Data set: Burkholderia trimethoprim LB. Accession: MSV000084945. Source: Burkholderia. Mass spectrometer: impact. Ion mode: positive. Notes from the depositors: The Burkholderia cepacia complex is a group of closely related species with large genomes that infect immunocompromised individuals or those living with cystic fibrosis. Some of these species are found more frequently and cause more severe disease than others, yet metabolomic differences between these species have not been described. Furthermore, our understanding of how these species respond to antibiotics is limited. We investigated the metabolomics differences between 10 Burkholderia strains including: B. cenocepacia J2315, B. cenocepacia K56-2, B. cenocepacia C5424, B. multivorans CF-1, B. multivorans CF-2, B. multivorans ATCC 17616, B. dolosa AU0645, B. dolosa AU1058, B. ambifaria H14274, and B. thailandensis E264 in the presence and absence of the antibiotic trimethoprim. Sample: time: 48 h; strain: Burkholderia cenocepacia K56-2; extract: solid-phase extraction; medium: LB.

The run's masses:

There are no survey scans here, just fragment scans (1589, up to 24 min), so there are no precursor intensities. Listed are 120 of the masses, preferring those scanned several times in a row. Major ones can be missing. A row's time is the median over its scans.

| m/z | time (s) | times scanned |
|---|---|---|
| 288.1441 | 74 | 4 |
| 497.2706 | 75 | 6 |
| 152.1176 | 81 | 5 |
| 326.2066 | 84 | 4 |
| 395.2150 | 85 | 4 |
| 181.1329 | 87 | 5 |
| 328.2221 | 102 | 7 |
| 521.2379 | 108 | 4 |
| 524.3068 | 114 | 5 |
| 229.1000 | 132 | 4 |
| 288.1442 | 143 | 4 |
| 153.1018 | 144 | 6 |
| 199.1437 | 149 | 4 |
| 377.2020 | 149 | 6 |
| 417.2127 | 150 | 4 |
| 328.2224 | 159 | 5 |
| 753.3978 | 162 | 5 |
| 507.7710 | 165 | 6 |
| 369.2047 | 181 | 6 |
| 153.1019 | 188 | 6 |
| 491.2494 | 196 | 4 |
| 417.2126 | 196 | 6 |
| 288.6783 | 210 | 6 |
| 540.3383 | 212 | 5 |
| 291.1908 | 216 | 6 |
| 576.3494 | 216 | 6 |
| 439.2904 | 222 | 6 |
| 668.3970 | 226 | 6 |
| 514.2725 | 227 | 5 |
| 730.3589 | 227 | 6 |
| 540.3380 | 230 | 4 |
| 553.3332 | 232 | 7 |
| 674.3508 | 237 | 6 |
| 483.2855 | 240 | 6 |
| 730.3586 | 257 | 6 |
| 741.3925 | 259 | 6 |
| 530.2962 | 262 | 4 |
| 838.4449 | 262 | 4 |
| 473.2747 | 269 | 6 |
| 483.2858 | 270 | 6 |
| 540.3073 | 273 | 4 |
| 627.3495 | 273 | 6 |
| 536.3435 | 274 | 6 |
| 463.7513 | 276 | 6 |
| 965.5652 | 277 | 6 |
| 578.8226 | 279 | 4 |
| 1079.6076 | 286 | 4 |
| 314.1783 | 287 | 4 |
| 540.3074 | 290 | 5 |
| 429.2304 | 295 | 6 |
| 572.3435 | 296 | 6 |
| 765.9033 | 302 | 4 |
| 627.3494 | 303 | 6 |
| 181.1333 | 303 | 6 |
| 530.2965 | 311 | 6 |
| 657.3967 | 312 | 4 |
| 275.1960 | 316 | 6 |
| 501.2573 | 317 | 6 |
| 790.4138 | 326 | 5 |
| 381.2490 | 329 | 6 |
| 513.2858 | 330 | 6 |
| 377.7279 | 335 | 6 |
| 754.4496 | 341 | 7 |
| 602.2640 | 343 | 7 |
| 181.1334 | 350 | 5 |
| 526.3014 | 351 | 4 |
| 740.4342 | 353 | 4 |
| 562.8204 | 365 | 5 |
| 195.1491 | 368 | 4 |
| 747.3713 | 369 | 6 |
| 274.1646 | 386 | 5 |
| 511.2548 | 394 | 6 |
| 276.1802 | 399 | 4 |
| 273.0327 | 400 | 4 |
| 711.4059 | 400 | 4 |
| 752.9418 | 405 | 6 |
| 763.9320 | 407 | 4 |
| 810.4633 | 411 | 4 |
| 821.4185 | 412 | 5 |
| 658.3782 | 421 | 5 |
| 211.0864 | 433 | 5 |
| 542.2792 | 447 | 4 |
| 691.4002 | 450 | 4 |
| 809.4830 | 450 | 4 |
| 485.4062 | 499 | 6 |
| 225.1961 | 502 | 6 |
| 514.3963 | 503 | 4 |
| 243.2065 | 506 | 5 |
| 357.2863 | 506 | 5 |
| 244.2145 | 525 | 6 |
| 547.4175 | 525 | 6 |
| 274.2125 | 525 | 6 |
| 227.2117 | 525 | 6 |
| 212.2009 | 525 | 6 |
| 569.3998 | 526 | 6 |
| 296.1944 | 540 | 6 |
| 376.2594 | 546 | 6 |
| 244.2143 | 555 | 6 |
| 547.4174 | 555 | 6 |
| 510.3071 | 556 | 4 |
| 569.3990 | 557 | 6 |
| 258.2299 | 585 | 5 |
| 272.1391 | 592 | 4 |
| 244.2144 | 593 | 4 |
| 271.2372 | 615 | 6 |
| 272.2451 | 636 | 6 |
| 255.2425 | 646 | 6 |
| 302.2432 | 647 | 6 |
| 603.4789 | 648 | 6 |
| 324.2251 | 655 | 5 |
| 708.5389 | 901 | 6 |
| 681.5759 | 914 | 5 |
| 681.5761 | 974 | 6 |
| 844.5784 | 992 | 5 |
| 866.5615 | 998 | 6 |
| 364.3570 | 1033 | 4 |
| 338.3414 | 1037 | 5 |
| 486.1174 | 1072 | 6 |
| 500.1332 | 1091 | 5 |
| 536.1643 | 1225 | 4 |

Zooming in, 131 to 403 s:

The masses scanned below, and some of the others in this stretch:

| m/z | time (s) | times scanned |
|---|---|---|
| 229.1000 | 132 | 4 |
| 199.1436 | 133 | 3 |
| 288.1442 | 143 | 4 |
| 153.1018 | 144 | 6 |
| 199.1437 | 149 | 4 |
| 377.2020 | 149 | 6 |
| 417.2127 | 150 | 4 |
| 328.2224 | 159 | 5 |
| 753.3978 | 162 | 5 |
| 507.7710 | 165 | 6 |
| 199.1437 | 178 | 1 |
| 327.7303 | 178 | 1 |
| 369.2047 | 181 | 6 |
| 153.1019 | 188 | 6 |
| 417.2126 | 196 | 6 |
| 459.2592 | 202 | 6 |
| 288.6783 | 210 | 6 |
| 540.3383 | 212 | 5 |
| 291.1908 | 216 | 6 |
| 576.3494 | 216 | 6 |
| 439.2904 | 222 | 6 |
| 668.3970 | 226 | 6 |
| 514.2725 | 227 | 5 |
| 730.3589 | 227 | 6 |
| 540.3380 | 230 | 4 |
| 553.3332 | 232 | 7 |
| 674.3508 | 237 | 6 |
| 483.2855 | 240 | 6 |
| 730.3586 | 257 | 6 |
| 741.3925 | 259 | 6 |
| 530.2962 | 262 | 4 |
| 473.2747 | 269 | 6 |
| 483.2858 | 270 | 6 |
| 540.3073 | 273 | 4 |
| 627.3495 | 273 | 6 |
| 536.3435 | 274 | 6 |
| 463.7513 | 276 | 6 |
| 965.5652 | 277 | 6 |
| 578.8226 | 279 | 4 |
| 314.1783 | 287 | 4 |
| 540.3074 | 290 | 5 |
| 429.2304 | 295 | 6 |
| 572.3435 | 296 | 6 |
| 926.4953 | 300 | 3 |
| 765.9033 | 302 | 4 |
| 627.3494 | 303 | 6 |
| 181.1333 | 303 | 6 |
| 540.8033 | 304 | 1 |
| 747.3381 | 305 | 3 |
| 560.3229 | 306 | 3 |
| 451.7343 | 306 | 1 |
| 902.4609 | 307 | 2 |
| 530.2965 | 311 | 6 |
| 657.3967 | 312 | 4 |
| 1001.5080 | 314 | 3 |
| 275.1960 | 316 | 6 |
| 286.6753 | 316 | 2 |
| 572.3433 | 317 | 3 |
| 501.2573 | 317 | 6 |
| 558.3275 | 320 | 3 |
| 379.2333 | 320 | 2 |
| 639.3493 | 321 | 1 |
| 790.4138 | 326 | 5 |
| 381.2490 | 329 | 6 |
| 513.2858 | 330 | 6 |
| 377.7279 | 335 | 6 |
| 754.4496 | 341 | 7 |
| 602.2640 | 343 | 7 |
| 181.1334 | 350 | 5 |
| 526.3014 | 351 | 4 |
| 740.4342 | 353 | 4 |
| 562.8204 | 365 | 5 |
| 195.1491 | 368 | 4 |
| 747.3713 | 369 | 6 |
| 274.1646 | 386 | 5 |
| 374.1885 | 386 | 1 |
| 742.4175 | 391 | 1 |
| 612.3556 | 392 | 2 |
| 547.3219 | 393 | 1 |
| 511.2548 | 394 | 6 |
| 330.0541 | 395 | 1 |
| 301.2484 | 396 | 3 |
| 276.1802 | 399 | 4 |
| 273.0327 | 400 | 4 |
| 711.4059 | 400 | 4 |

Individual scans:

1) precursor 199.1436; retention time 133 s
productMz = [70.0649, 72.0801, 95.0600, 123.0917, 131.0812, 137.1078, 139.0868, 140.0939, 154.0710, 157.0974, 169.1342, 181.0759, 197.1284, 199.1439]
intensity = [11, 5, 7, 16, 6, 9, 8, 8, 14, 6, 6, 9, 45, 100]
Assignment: C10H19N2O2+; most likely C10H18N2O2 as [M+H]+. No structure assigned. Confidence 0.80.
Candidates for C10H18N2O2 [M+H]+, with the chance of each:
- Cc1c(C(C)C)n(O)c(C(C)C)[n+]1[O-], p=6%
- CC1CC(=NO)C(C(C)C)CC1=NO, p=4%
- other, p=90%
Assigned peaks:
- 70.0649 C4H8N+ (loss of C6H11NO2)
- 72.0801 C4H10N+ (loss of C6H9NO2)
- 95.0600 C5H7N2+ (loss of C5H12O2)
- 123.0917 C7H11N2+ (loss of C3H8O2)
- 131.0812 C5H11N2O2+ (loss of C5H8)
- 137.1078 C8H13N2+ (loss of C2H6O2)
- 139.0868 C7H11N2O+ (loss of C3H8O)
- 157.0974 C7H13N2O2+ (loss of C3H6)
- 169.1342 C9H17N2O+ (loss of CH2O)
- 199.1439 precursor

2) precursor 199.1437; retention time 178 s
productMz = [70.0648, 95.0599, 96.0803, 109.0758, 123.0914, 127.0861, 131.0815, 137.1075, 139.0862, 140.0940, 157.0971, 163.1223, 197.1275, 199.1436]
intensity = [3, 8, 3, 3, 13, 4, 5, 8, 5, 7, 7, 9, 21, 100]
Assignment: Ion formula probably C10H19N2O2+. Confidence 0.76.
Assigned peaks:
- 70.0648 C4H8N+ (loss of C6H11NO2)
- 95.0599 C5H7N2+ (loss of C5H12O2)
- 96.0803 C6H10N+ (loss of C4H9NO2)
- 109.0758 C6H9N2+ (loss of C4H10O2)
- 123.0914 C7H11N2+ (loss of C3H8O2)
- 127.0861 C6H11N2O+ (loss of C4H8O)
- 131.0815 C5H11N2O2+ (loss of C5H8)
- 137.1075 C8H13N2+ (loss of C2H6O2)
- 139.0862 C7H11N2O+ (loss of C3H8O)
- 157.0971 C7H13N2O2+ (loss of C3H6)
- 163.1223 C10H15N2+ (loss of 2 H2O)
- 199.1436 precursor

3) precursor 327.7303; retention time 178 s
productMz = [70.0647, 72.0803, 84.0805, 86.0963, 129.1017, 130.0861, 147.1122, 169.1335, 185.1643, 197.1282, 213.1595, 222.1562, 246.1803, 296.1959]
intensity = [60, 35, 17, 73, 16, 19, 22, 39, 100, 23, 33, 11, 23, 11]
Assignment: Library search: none. Formula: undetermined. Low-mass fragments fit 86.0963 C5H12N+, 84.0805 C5H10N+, 72.0803 C4H10N+, 70.0647 C4H8N+.

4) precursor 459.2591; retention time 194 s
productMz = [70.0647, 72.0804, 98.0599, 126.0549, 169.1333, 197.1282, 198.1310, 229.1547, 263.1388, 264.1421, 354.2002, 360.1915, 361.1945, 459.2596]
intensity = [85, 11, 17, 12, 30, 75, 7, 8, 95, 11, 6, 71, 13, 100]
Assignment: C24H35N4O5+; most likely C24H34N4O5 as [M+H]+. No structure assigned. Confidence 1.00. Class: Polypeptides.
Candidates for C24H34N4O5 [M+H]+, with the chance of each:
- CC(C)C(N)C(=O)N1CCCC1C(=O)N1CCCC1C(=O)NC(Cc1ccccc1)C(=O)O (in silico), p=22%
- other, p=78%
Assigned peaks:
- 70.0647 C4H8N+
- 72.0804 C4H10N+
- 98.0599 C5H8NO+
- 126.0549 C6H8NO2+
- 169.1333 C9H17N2O+
- 197.1282 C10H17N2O2+
- 229.1547 C11H21N2O3+
- 263.1388 C14H19N2O3+ (loss of C10H16N2O2)
- 354.2002 C17H28N3O5+ (loss of C7H7N)
- 360.1915 C19H26N3O4+ (loss of C5H9NO)
- 459.2596 precursor

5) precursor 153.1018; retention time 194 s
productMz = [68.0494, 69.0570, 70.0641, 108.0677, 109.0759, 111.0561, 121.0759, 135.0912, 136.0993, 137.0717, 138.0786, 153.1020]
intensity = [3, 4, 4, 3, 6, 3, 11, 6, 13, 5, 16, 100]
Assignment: C8H13N2O+; most likely C8H12N2O as [M+H]+. No structure assigned. Confidence 0.92.
Candidates for C8H12N2O [M+H]+, with the chance of each:
- 2-methyl-1-oxido-5-propan-2-ylpyrazin-1-ium, Cc1cnc(C(C)C)c[n+]1[O-], p=6%
- 5-methyl-1-oxido-2-propan-2-ylpyrazin-1-ium, Cc1c[n+]([O-])c(C(C)C)cn1, p=4%
- other, p=90%
Assigned peaks:
- 68.0494 C4H6N+ (loss of C4H7NO)
- 70.0641 C4H8N+ (loss of C4H5NO)
- 108.0677 C6H8N2+•
- 109.0759 C6H9N2+ (loss of C2H4O)
- 111.0561 C5H7N2O+ (loss of C3H6)
- 121.0759 C7H9N2+ (loss of CH4O)
- 135.0912 C8H11N2+ (loss of H2O)
- 136.0993 C8H12N2+•
- 137.0717 C7H9N2O+ (loss of CH4)
- 138.0786 C7H10N2O+•
- 153.1020 precursor

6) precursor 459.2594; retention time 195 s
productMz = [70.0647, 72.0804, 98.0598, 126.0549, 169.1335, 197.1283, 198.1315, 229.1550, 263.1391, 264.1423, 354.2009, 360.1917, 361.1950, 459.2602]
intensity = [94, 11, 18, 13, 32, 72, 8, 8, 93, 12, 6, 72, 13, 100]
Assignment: C24H35N4O5+; most likely C24H34N4O5 as [M+H]+. No structure assigned. Confidence 1.00. Class: Polypeptides.
Candidates for C24H34N4O5 [M+H]+, with the chance of each:
- CC(C)C(N)C(=O)N1CCCC1C(=O)N1CCCC1C(=O)NC(Cc1ccccc1)C(=O)O (in silico), p=22%
- other, p=78%
Assigned peaks:
- 70.0647 C4H8N+
- 72.0804 C4H10N+
- 98.0598 C5H8NO+
- 126.0549 C6H8NO2+
- 169.1335 C9H17N2O+
- 197.1283 C10H17N2O2+
- 229.1550 C11H21N2O3+
- 263.1391 C14H19N2O3+ (loss of C10H16N2O2)
- 354.2009 C17H28N3O5+ (loss of C7H7N)
- 360.1917 C19H26N3O4+ (loss of C5H9NO)
- 459.2602 precursor

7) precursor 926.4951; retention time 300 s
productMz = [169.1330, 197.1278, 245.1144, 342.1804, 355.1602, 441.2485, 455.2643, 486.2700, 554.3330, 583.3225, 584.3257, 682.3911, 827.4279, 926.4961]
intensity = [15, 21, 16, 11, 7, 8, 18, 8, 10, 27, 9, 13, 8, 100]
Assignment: Ion formula probably C45H68N9O12+. Confidence 0.70.
Candidates for C45H67N9O12 [M+H]+, with the chance of each:
- CCC(C)C(NC(=O)C(Cc1ccccc1)NC(=O)C1CCCN1C(=O)C1CCCN1C(=O)C(N)C(C)C)C(=O)NC(CCC(N)=O)C(=O)N1CCCC1C(=O)NC(CCC(=O)O)C(=O)O, p=11%
- CC(C)CC(NC(=O)C(Cc1ccccc1)NC(=O)C1CCCN1C(=O)C1CCCN1C(=O)C(N)C(C)C)C(=O)NC(CCC(N)=O)C(=O)N1CCCC1C(=O)NC(CCC(=O)O)C(=O)O (in silico), p=3%
- other, p=86%
Assigned peaks:
- 169.1330 C9H17N2O+
- 197.1278 C10H17N2O2+
- 827.4279 C40H59N8O11+ (loss of C5H9NO)
- 926.4961 precursor

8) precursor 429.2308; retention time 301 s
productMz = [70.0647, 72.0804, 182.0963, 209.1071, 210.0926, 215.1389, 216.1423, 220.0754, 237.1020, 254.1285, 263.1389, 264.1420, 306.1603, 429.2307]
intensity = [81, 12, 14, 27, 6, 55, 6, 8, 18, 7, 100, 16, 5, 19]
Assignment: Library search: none. Formula: undetermined. Low-mass fragments fit 72.0804 C4H10N+, 70.0647 C4H8N+.

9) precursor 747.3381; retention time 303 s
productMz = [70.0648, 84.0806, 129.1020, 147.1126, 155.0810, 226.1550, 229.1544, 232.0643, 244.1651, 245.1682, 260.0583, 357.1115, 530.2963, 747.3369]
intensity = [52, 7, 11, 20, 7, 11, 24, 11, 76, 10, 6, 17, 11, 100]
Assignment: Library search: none. Formula: undetermined. Low-mass fragments fit 147.1126 C6H15N2O2+, 84.0806 C5H10N+, 70.0648 C4H8N+.

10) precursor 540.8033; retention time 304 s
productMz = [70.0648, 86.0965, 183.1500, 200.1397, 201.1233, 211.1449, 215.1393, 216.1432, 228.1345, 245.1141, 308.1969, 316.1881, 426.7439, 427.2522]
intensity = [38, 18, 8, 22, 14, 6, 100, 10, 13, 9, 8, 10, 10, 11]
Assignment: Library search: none. Formula: undetermined. Low-mass fragments fit 86.0965 C5H12N+, 70.0648 C4H8N+.

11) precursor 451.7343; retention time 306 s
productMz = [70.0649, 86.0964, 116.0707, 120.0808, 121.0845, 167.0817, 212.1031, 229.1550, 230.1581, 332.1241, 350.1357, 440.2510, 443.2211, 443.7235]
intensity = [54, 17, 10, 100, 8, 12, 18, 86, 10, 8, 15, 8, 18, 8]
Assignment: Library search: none. Formula: undetermined. Low-mass fragments fit 120.0808 C8H10N+, 116.0707 C5H10NO2+, 86.0964 C5H12N+, 70.0649 C4H8N+.

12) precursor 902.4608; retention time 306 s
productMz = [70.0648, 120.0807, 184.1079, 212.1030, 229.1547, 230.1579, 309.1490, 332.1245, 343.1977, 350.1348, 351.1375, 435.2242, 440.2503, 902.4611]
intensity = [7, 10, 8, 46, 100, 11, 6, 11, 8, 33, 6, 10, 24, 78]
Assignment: Tentatively CCC(C)C(NC(=O)C1CCCN1C(=O)C(CC(N)=O)NC(=O)C1CCCN1C(=O)C(NC(=O)C(CC(=O)O)NC(=O)C(CO)NC(=O)C(N)Cc1ccccc1)C(C)CC)C(=O)O or a related isomer (C42H63N9O13, [M+H]+). Confidence 0.50. Class: Peptidomimetics.
Candidates for C42H63N9O13 [M+H]+, with the chance of each:
- CCC(C)C(NC(=O)C1CCCN1C(=O)C(CC(N)=O)NC(=O)C1CCCN1C(=O)C(NC(=O)C(CC(=O)O)NC(=O)C(CO)NC(=O)C(N)Cc1ccccc1)C(C)CC)C(=O)O, p=15%
- other, p=85%
Assigned peaks:
- 70.0648 C4H8N+
- 120.0807 C8H10N+
- 184.1079 C8H14N3O2+
- 212.1030 C9H14N3O3+
- 229.1547 C11H21N2O3+
- 309.1490 C20H21O3+
- 902.4611 precursor

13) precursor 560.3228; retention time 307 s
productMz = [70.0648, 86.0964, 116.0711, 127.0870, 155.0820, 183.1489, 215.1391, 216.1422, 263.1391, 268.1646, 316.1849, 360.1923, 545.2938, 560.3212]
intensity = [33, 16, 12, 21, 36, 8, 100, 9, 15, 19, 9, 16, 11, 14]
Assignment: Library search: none. Formula: undetermined. Low-mass fragments fit 127.0870 C6H11N2O+, 116.0711 C5H10NO2+, 86.0964 C5H12N+, 70.0648 C4H8N+.

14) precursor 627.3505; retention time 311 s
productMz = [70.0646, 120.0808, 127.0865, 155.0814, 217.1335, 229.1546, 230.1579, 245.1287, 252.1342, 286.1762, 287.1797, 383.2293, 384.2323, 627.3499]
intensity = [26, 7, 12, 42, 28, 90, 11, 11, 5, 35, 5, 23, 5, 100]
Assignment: [M+H]+ of C32H46N6O7; probably Isoleucine, L-prolyl-phenylalanyl-prolylglycyl-prolyl-, CCC(C)C(NC(=O)C1CCCN1C(=O)CNC(=O)C1CCCN1C(=O)C(Cc1ccccc1)NC(=O)C1CCCN1)C(=O)O or a near isomer. Confidence 0.70. Class: Polypeptides.
Assigned peaks:
- 70.0646 C4H8N+
- 120.0808 C8H10N+
- 127.0865 C6H11N2O+
- 155.0814 C7H11N2O2+
- 217.1335 C13H17N2O+
- 229.1546 C11H21N2O3+
- 245.1287 C14H17N2O2+
- 252.1342 C12H18N3O3+
- 286.1762 C13H24N3O4+
- 383.2293 C18H31N4O5+
- 627.3499 precursor

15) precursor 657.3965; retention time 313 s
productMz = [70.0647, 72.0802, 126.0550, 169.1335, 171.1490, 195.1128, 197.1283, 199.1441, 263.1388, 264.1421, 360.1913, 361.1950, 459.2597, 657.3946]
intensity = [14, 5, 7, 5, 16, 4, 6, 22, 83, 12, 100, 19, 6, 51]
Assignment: [M+H]+ of C34H52N6O7; probably CC(C)C(N)C(=O)NC(C(=O)NC(C(=O)N1CCCC1C(=O)N1CCCC1C(=O)NC(Cc1ccccc1)C(=O)O)C(C)C)C(C)C or a near isomer. Confidence 0.72. Class: Polypeptides.
Assigned peaks:
- 70.0647 C4H8N+
- 72.0802 C4H10N+
- 126.0550 C6H8NO2+
- 169.1335 C9H17N2O+
- 171.1490 C9H19N2O+
- 195.1128 C10H15N2O2+
- 197.1283 C10H17N2O2+
- 199.1441 C10H19N2O2+
- 263.1388 C14H19N2O3+
- 360.1913 C19H26N3O4+
- 459.2597 C24H35N4O5+ (loss of C10H18N2O2)
- 657.3946 precursor

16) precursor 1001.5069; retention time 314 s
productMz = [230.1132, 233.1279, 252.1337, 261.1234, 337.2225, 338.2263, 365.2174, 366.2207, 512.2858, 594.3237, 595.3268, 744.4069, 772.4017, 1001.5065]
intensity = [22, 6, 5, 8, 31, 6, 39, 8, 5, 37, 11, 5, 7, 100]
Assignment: Tentatively CCC(C)C(NC(=O)C1CCCN1C(=O)CNC(=O)C1CCCN1C(=O)C(Cc1ccccc1)NC(=O)C1CCCN1C(=O)C(N)Cc1ccc(O)cc1)C(=O)N1CCCC1C(=O)NC(CC(N)=O)C(=O)O or a related isomer (C50H68N10O12, [M+H]+). Confidence 0.51. Class: Carboxylic acids and derivatives.
Candidates for C50H68N10O12 [M+H]+, with the chance of each:
- CCC(C)C(NC(=O)C1CCCN1C(=O)CNC(=O)C1CCCN1C(=O)C(Cc1ccccc1)NC(=O)C1CCCN1C(=O)C(N)Cc1ccc(O)cc1)C(=O)N1CCCC1C(=O)NC(CC(N)=O)C(=O)O, p=38%
- other, p=62%
Assigned peaks:
- 233.1279 C13H17N2O2+
- 252.1337 C12H18N3O3+
- 261.1234 C14H17N2O3+
- 1001.5065 precursor

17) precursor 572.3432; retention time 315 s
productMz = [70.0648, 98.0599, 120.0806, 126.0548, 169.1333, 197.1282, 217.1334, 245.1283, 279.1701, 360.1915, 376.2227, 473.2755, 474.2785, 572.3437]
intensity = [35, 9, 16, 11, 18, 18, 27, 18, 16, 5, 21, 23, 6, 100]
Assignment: Tentatively CC(C)CC(NC(=O)C(Cc1ccccc1)NC(=O)C1CCCN1C(=O)C1CCCN1C(=O)C(N)C(C)C)C(=O)O or a related isomer (C30H45N5O6, [M+H]+). Confidence 0.62. Class: Polypeptides.
Assigned peaks:
- 70.0648 C4H8N+
- 98.0599 C5H8NO+
- 120.0806 C8H10N+
- 126.0548 C6H8NO2+
- 169.1333 C9H17N2O+
- 197.1282 C10H17N2O2+
- 217.1334 C13H17N2O+
- 245.1283 C14H17N2O2+
- 279.1701 C15H23N2O3+
- 360.1915 C19H26N3O4+
- 376.2227 C20H30N3O4+ (loss of C10H16N2O2)
- 473.2755 C25H37N4O5+ (loss of C5H9NO)
- 572.3437 precursor

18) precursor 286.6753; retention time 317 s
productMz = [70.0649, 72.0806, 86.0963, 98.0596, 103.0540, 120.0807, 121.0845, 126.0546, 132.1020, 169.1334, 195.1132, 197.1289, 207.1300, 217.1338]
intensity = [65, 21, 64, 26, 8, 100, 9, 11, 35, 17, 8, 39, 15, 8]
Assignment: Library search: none. Formula: undetermined. Low-mass fragments fit 86.0963 C5H12N+, 72.0806 C4H10N+, 70.0649 C4H8N+.

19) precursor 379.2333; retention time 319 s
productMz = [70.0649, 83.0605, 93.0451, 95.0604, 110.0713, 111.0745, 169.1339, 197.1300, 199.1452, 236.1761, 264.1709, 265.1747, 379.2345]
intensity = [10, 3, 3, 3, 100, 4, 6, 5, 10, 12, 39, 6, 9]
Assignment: C19H31N4O4+; most likely C19H30N4O4 as [M+H]+. No structure assigned. Confidence 0.83. Class: Carboxylic acids and derivatives.
Candidates for C19H30N4O4 [M+H]+, with the chance of each:
- CCCCCCCC(=O)NC(Cc1cnc[nH]1)C(=O)N1CCCC1C(=O)O (in silico), p=19%
- other, p=81%
Assigned peaks:
- 70.0649 C4H8N+
- 110.0713 C5H8N3+
- 169.1339 C9H17N2O+
- 199.1452 C10H19N2O2+ (loss of C9H12N2O2)
- 236.1761 C13H22N3O+ (loss of C6H9NO3)
- 264.1709 C14H22N3O2+ (loss of C5H9NO2)
- 379.2345 precursor

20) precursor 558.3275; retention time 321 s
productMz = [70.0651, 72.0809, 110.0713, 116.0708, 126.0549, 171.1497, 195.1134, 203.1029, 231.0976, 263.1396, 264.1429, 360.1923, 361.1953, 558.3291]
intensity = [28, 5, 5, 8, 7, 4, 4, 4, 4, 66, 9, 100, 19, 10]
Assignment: [M+H]+ of C29H43N5O6; probably CC(C)C(N)C(=O)NC(C(=O)N1CCCC1C(=O)N1CCCC1C(=O)NC(Cc1ccccc1)C(=O)O)C(C)C or a near isomer. Confidence 0.79. Class: Polypeptides.
Assigned peaks:
- 70.0651 C4H8N+
- 72.0809 C4H10N+
- 110.0713 C5H8N3+
- 116.0708 C5H10NO2+
- 126.0549 C6H8NO2+
- 231.0976 C9H15N2O5+
- 263.1396 C14H19N2O3+
- 360.1923 C19H26N3O4+ (loss of C10H18N2O2)
- 558.3291 precursor

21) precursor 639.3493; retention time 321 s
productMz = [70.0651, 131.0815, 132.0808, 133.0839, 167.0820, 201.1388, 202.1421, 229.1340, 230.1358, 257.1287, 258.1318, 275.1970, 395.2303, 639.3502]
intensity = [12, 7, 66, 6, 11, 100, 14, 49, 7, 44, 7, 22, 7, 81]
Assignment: C33H47N6O7+; most likely C33H46N6O7 as [M+H]+. No structure assigned. Confidence 0.71.
Assigned peaks:
- 70.0651 C4H8N+
- 131.0815 C5H11N2O2+
- 132.0808 C9H10N+
- 167.0820 C8H11N2O2+
- 201.1388 C13H17N2+
- 229.1340 C14H17N2O+
- 257.1287 C15H17N2O2+
- 639.3502 precursor

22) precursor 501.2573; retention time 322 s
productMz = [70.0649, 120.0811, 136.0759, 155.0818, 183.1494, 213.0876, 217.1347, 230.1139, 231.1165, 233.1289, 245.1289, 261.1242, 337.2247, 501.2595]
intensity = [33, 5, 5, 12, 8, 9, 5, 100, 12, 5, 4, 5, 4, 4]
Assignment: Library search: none. Formula: undetermined. Low-mass fragments fit 136.0759 C8H10NO+, 120.0811 C8H10N+, 70.0649 C4H8N+.

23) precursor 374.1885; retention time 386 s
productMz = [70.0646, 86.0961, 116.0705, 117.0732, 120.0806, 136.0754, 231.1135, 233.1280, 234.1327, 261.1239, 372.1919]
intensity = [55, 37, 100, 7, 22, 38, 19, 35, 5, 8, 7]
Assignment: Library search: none. Tentative formulas, best first: C20H28N3O2S+, score 0.44. Low-mass fragments fit 120.0806 C8H10N+, 116.0705 C5H10NO2+, 86.0961 C5H12N+, 70.0646 C4H8N+.

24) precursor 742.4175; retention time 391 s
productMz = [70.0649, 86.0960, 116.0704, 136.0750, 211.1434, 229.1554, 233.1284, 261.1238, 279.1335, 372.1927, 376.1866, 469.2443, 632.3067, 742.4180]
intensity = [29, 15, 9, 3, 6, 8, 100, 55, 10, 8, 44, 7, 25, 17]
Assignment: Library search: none. Formula: undetermined. Low-mass fragments fit 116.0704 C5H10NO2+, 86.0960 C5H12N+, 70.0649 C4H8N+.

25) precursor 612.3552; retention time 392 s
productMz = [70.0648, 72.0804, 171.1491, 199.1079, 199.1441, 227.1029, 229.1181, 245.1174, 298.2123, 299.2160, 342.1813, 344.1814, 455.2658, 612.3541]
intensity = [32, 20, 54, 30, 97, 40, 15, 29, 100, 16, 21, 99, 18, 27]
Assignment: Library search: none. Formula: undetermined. Low-mass fragments fit 72.0804 C4H10N+, 70.0648 C4H8N+.

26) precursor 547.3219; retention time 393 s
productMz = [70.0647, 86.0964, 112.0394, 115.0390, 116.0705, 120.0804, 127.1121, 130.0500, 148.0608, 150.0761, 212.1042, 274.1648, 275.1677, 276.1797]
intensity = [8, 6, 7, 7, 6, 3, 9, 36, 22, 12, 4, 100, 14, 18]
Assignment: Ion formula probably C26H47N2O10+. Confidence 0.83.
Assigned peaks:
- 70.0647 C4H8N+
- 86.0964 C5H12N+
- 112.0394 C5H6NO2+
- 115.0390 C5H7O3+
- 116.0705 C5H10NO2+
- 127.1121 C8H15O+
- 130.0500 C5H8NO3+
- 148.0608 C5H10NO4+
- 150.0761 C5H12NO4+
- 274.1648 C13H24NO5+
- 276.1797 C13H26NO5+

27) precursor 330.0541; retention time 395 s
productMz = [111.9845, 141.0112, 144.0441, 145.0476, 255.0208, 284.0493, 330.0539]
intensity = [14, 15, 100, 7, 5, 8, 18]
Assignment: Likely Indolokine A3, O=C(O)CNC(=O)c1csc(C(=O)c2c[nH]c3ccccc23)n1 (C15H11N3O4S, [M+H]+). Confidence 0.79. Class: Carboxylic acids and derivatives.
Candidates for C15H11N3O4S [M+H]+, with the chance of each:
- Indolokine A3, O=C(O)CNC(=O)c1csc(C(=O)c2c[nH]c3ccccc23)n1, p=79%
- other, p=21%
Assigned peaks:
- 111.9845 C4H2NOS+
- 141.0112 C5H5N2OS+ (loss of C10H7NO3)
- 144.0441 C9H6NO+ (piece *C(=O)c1c[nH]c2ccccc12)
- 255.0208 C13H7N2O2S+ (piece *C(=O)c1csc(C(=O)c2c[nH]c3ccccc23)n1)
- 284.0493 C14H10N3O2S+ (loss of CH2O2)
- 330.0539 precursor

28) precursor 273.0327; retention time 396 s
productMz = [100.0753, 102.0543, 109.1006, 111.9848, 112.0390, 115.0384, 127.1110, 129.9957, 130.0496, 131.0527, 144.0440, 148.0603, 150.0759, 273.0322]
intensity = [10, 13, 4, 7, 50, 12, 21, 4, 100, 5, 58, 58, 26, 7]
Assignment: Ion formula probably C13H9N2O3S+.

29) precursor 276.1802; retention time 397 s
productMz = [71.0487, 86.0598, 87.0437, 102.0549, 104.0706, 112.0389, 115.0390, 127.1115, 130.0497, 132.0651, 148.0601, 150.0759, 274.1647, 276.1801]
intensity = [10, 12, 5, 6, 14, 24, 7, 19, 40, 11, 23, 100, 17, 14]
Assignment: Ion formula probably C13H26NO5+. Confidence 0.82.
Assigned peaks:
- 71.0487 C4H7O+
- 86.0598 C4H8NO+ (loss of C9H18O4)
- 87.0437 C4H7O2+ (loss of C9H19NO3)
- 102.0549 C4H8NO2+ (loss of C9H18O3)
- 104.0706 C4H10NO2+ (loss of C9H16O3)
- 112.0389 C5H6NO2+
- 115.0390 C5H7O3+ (loss of C8H19NO2)
- 127.1115 C8H15O+ (loss of C5H11NO4)
- 130.0497 C5H8NO3+ (loss of C8H18O2)
- 132.0651 C5H10NO3+ (loss of C8H16O2)
- 148.0601 C5H10NO4+ (loss of C8H16O)
- 150.0759 C5H12NO4+ (loss of C8H14O)
- 276.1801 precursor

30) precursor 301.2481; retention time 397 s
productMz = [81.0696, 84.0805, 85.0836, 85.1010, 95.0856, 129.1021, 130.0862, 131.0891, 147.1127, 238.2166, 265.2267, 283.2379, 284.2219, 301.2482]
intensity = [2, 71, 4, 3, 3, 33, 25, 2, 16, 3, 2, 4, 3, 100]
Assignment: [M+H]+ of C16H32N2O3; best candidate, uncertain: Lys-C10:0, CCCCCCCCCC(=O)NC(CCCCN)C(=O)O. Confidence 0.66. Class: Carboxylic acids and derivatives.
Candidates for C16H32N2O3 [M+H]+, with the chance of each:
- Lys-C10:0, CCCCCCCCCC(=O)NC(CCCCN)C(=O)O, p=66%
- other, p=34%
Assigned peaks:
- 84.0805 C5H10N+
- 85.1010 C6H13+
- 95.0856 C7H11+
- 129.1021 C6H13N2O+ (loss of C10H20O2)
- 130.0862 C6H12NO2+ (loss of C10H21NO)
- 147.1127 C6H15N2O2+ (loss of C10H18O)
- 238.2166 C15H28NO+ (loss of CH5NO2)
- 283.2379 C16H31N2O2+ (loss of H2O)
- 284.2219 C16H30NO3+ (loss of NH3)
- 301.2482 precursor

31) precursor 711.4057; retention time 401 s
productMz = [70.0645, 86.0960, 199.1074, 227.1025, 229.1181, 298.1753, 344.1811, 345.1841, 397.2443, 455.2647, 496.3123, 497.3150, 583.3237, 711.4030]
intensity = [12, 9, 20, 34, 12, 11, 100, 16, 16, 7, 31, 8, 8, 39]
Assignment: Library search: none. Formula: undetermined. Low-mass fragments fit 86.0960 C5H12N+, 70.0645 C4H8N+.

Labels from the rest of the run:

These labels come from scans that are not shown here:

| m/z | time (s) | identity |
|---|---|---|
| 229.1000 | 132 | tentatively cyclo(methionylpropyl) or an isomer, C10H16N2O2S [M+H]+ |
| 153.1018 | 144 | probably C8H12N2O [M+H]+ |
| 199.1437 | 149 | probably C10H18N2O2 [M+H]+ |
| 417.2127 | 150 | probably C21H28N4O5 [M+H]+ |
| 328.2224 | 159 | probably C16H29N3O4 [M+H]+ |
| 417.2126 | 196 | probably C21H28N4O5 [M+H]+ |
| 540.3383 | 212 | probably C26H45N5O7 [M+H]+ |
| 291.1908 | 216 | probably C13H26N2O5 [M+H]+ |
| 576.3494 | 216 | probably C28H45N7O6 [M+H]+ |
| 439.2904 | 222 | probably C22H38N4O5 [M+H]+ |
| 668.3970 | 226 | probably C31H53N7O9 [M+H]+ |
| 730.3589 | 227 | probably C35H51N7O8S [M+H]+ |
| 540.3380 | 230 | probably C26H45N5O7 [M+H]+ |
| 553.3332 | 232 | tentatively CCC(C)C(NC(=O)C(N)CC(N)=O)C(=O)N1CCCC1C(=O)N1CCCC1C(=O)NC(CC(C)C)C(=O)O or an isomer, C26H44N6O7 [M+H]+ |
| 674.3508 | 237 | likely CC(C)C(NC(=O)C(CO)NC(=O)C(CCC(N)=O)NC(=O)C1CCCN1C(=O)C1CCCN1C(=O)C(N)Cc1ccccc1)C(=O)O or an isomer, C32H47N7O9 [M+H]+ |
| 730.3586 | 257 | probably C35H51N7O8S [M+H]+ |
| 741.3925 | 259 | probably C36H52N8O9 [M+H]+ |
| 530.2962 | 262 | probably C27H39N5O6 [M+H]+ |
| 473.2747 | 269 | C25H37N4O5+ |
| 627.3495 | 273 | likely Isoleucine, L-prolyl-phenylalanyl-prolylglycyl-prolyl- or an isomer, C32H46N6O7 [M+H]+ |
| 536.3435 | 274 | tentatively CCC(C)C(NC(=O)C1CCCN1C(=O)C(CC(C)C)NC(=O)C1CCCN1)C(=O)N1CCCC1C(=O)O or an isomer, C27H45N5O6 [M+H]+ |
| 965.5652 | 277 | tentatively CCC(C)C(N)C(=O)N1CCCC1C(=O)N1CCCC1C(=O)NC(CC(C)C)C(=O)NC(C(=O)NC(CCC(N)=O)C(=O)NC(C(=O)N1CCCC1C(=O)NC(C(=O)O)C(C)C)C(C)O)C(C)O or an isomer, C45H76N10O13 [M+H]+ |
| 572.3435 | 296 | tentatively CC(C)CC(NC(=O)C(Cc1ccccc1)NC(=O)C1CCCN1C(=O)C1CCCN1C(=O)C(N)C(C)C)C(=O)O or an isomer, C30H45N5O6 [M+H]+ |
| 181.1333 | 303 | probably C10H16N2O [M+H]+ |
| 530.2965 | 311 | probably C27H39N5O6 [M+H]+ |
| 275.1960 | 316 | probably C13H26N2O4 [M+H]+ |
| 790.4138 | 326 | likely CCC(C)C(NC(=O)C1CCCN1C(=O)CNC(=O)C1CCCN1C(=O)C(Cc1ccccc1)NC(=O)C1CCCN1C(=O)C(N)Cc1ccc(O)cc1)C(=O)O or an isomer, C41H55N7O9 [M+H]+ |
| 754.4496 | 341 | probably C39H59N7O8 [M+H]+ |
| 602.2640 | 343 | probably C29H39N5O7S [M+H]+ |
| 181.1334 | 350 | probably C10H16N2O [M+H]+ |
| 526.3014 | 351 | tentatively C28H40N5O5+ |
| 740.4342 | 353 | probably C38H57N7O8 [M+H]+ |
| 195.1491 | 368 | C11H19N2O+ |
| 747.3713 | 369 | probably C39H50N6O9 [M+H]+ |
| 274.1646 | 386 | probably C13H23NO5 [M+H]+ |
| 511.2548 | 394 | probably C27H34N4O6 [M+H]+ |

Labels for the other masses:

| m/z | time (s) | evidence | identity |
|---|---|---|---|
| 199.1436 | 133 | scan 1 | probably C10H18N2O2 [M+H]+ |
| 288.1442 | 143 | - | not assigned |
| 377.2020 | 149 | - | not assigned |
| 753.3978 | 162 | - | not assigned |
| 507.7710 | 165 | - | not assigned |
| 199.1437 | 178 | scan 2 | tentatively C10H19N2O2+ |
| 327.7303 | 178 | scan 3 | not assigned |
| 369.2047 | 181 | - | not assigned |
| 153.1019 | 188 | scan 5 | probably C8H12N2O [M+H]+ |
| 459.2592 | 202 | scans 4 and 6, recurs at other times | probably C24H34N4O5 [M+H]+ (perhaps background, or a peak's tail) |
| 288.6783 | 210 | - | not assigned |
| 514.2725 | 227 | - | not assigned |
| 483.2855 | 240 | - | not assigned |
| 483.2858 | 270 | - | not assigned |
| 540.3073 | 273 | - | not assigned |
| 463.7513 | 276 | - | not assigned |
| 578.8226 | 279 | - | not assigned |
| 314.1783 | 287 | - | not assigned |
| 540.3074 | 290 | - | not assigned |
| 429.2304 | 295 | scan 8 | not assigned |
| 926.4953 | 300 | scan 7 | tentatively C45H68N9O12+ |
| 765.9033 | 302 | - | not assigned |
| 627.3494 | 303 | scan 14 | likely Isoleucine, L-prolyl-phenylalanyl-prolylglycyl-prolyl- or an isomer, C32H46N6O7 [M+H]+ |
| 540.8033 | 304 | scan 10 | not assigned |
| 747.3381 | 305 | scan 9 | not assigned |
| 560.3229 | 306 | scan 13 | not assigned |
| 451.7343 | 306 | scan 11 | not assigned |
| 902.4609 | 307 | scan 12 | tentatively CCC(C)C(NC(=O)C1CCCN1C(=O)C(CC(N)=O)NC(=O)C1CCCN1C(=O)C(NC(=O)C(CC(=O)O)NC(=O)C(CO)NC(=O)C(N)Cc1ccccc1)C(C)CC)C(=O)O or an isomer, C42H63N9O13 [M+H]+ |
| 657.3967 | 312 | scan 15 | likely CC(C)C(N)C(=O)NC(C(=O)NC(C(=O)N1CCCC1C(=O)N1CCCC1C(=O)NC(Cc1ccccc1)C(=O)O)C(C)C)C(C)C or an isomer, C34H52N6O7 [M+H]+ |
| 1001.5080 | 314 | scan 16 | tentatively CCC(C)C(NC(=O)C1CCCN1C(=O)CNC(=O)C1CCCN1C(=O)C(Cc1ccccc1)NC(=O)C1CCCN1C(=O)C(N)Cc1ccc(O)cc1)C(=O)N1CCCC1C(=O)NC(CC(N)=O)C(=O)O or an isomer, C50H68N10O12 [M+H]+ |
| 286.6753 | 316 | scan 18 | not assigned |
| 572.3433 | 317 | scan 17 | tentatively CC(C)CC(NC(=O)C(Cc1ccccc1)NC(=O)C1CCCN1C(=O)C1CCCN1C(=O)C(N)C(C)C)C(=O)O or an isomer, C30H45N5O6 [M+H]+ |
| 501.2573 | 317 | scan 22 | not assigned |
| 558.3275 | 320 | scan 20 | likely CC(C)C(N)C(=O)NC(C(=O)N1CCCC1C(=O)N1CCCC1C(=O)NC(Cc1ccccc1)C(=O)O)C(C)C or an isomer, C29H43N5O6 [M+H]+ |
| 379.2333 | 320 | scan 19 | probably C19H30N4O4 [M+H]+ |
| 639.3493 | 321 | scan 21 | probably C33H46N6O7 [M+H]+ |
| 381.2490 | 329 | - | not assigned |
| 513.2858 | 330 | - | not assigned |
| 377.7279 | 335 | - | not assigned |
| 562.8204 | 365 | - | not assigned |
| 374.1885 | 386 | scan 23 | not assigned |
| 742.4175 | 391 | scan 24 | not assigned |
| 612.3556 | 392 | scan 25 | not assigned |
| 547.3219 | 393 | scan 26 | tentatively C26H47N2O10+ |
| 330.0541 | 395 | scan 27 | likely Indolokine A3, C15H11N3O4S [M+H]+ |
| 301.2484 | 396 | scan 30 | tentatively Lys-C10:0, C16H32N2O3 [M+H]+ |
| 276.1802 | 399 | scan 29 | tentatively C13H26NO5+ |
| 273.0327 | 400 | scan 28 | tentatively C13H9N2O3S+ |
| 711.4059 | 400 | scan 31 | not assigned |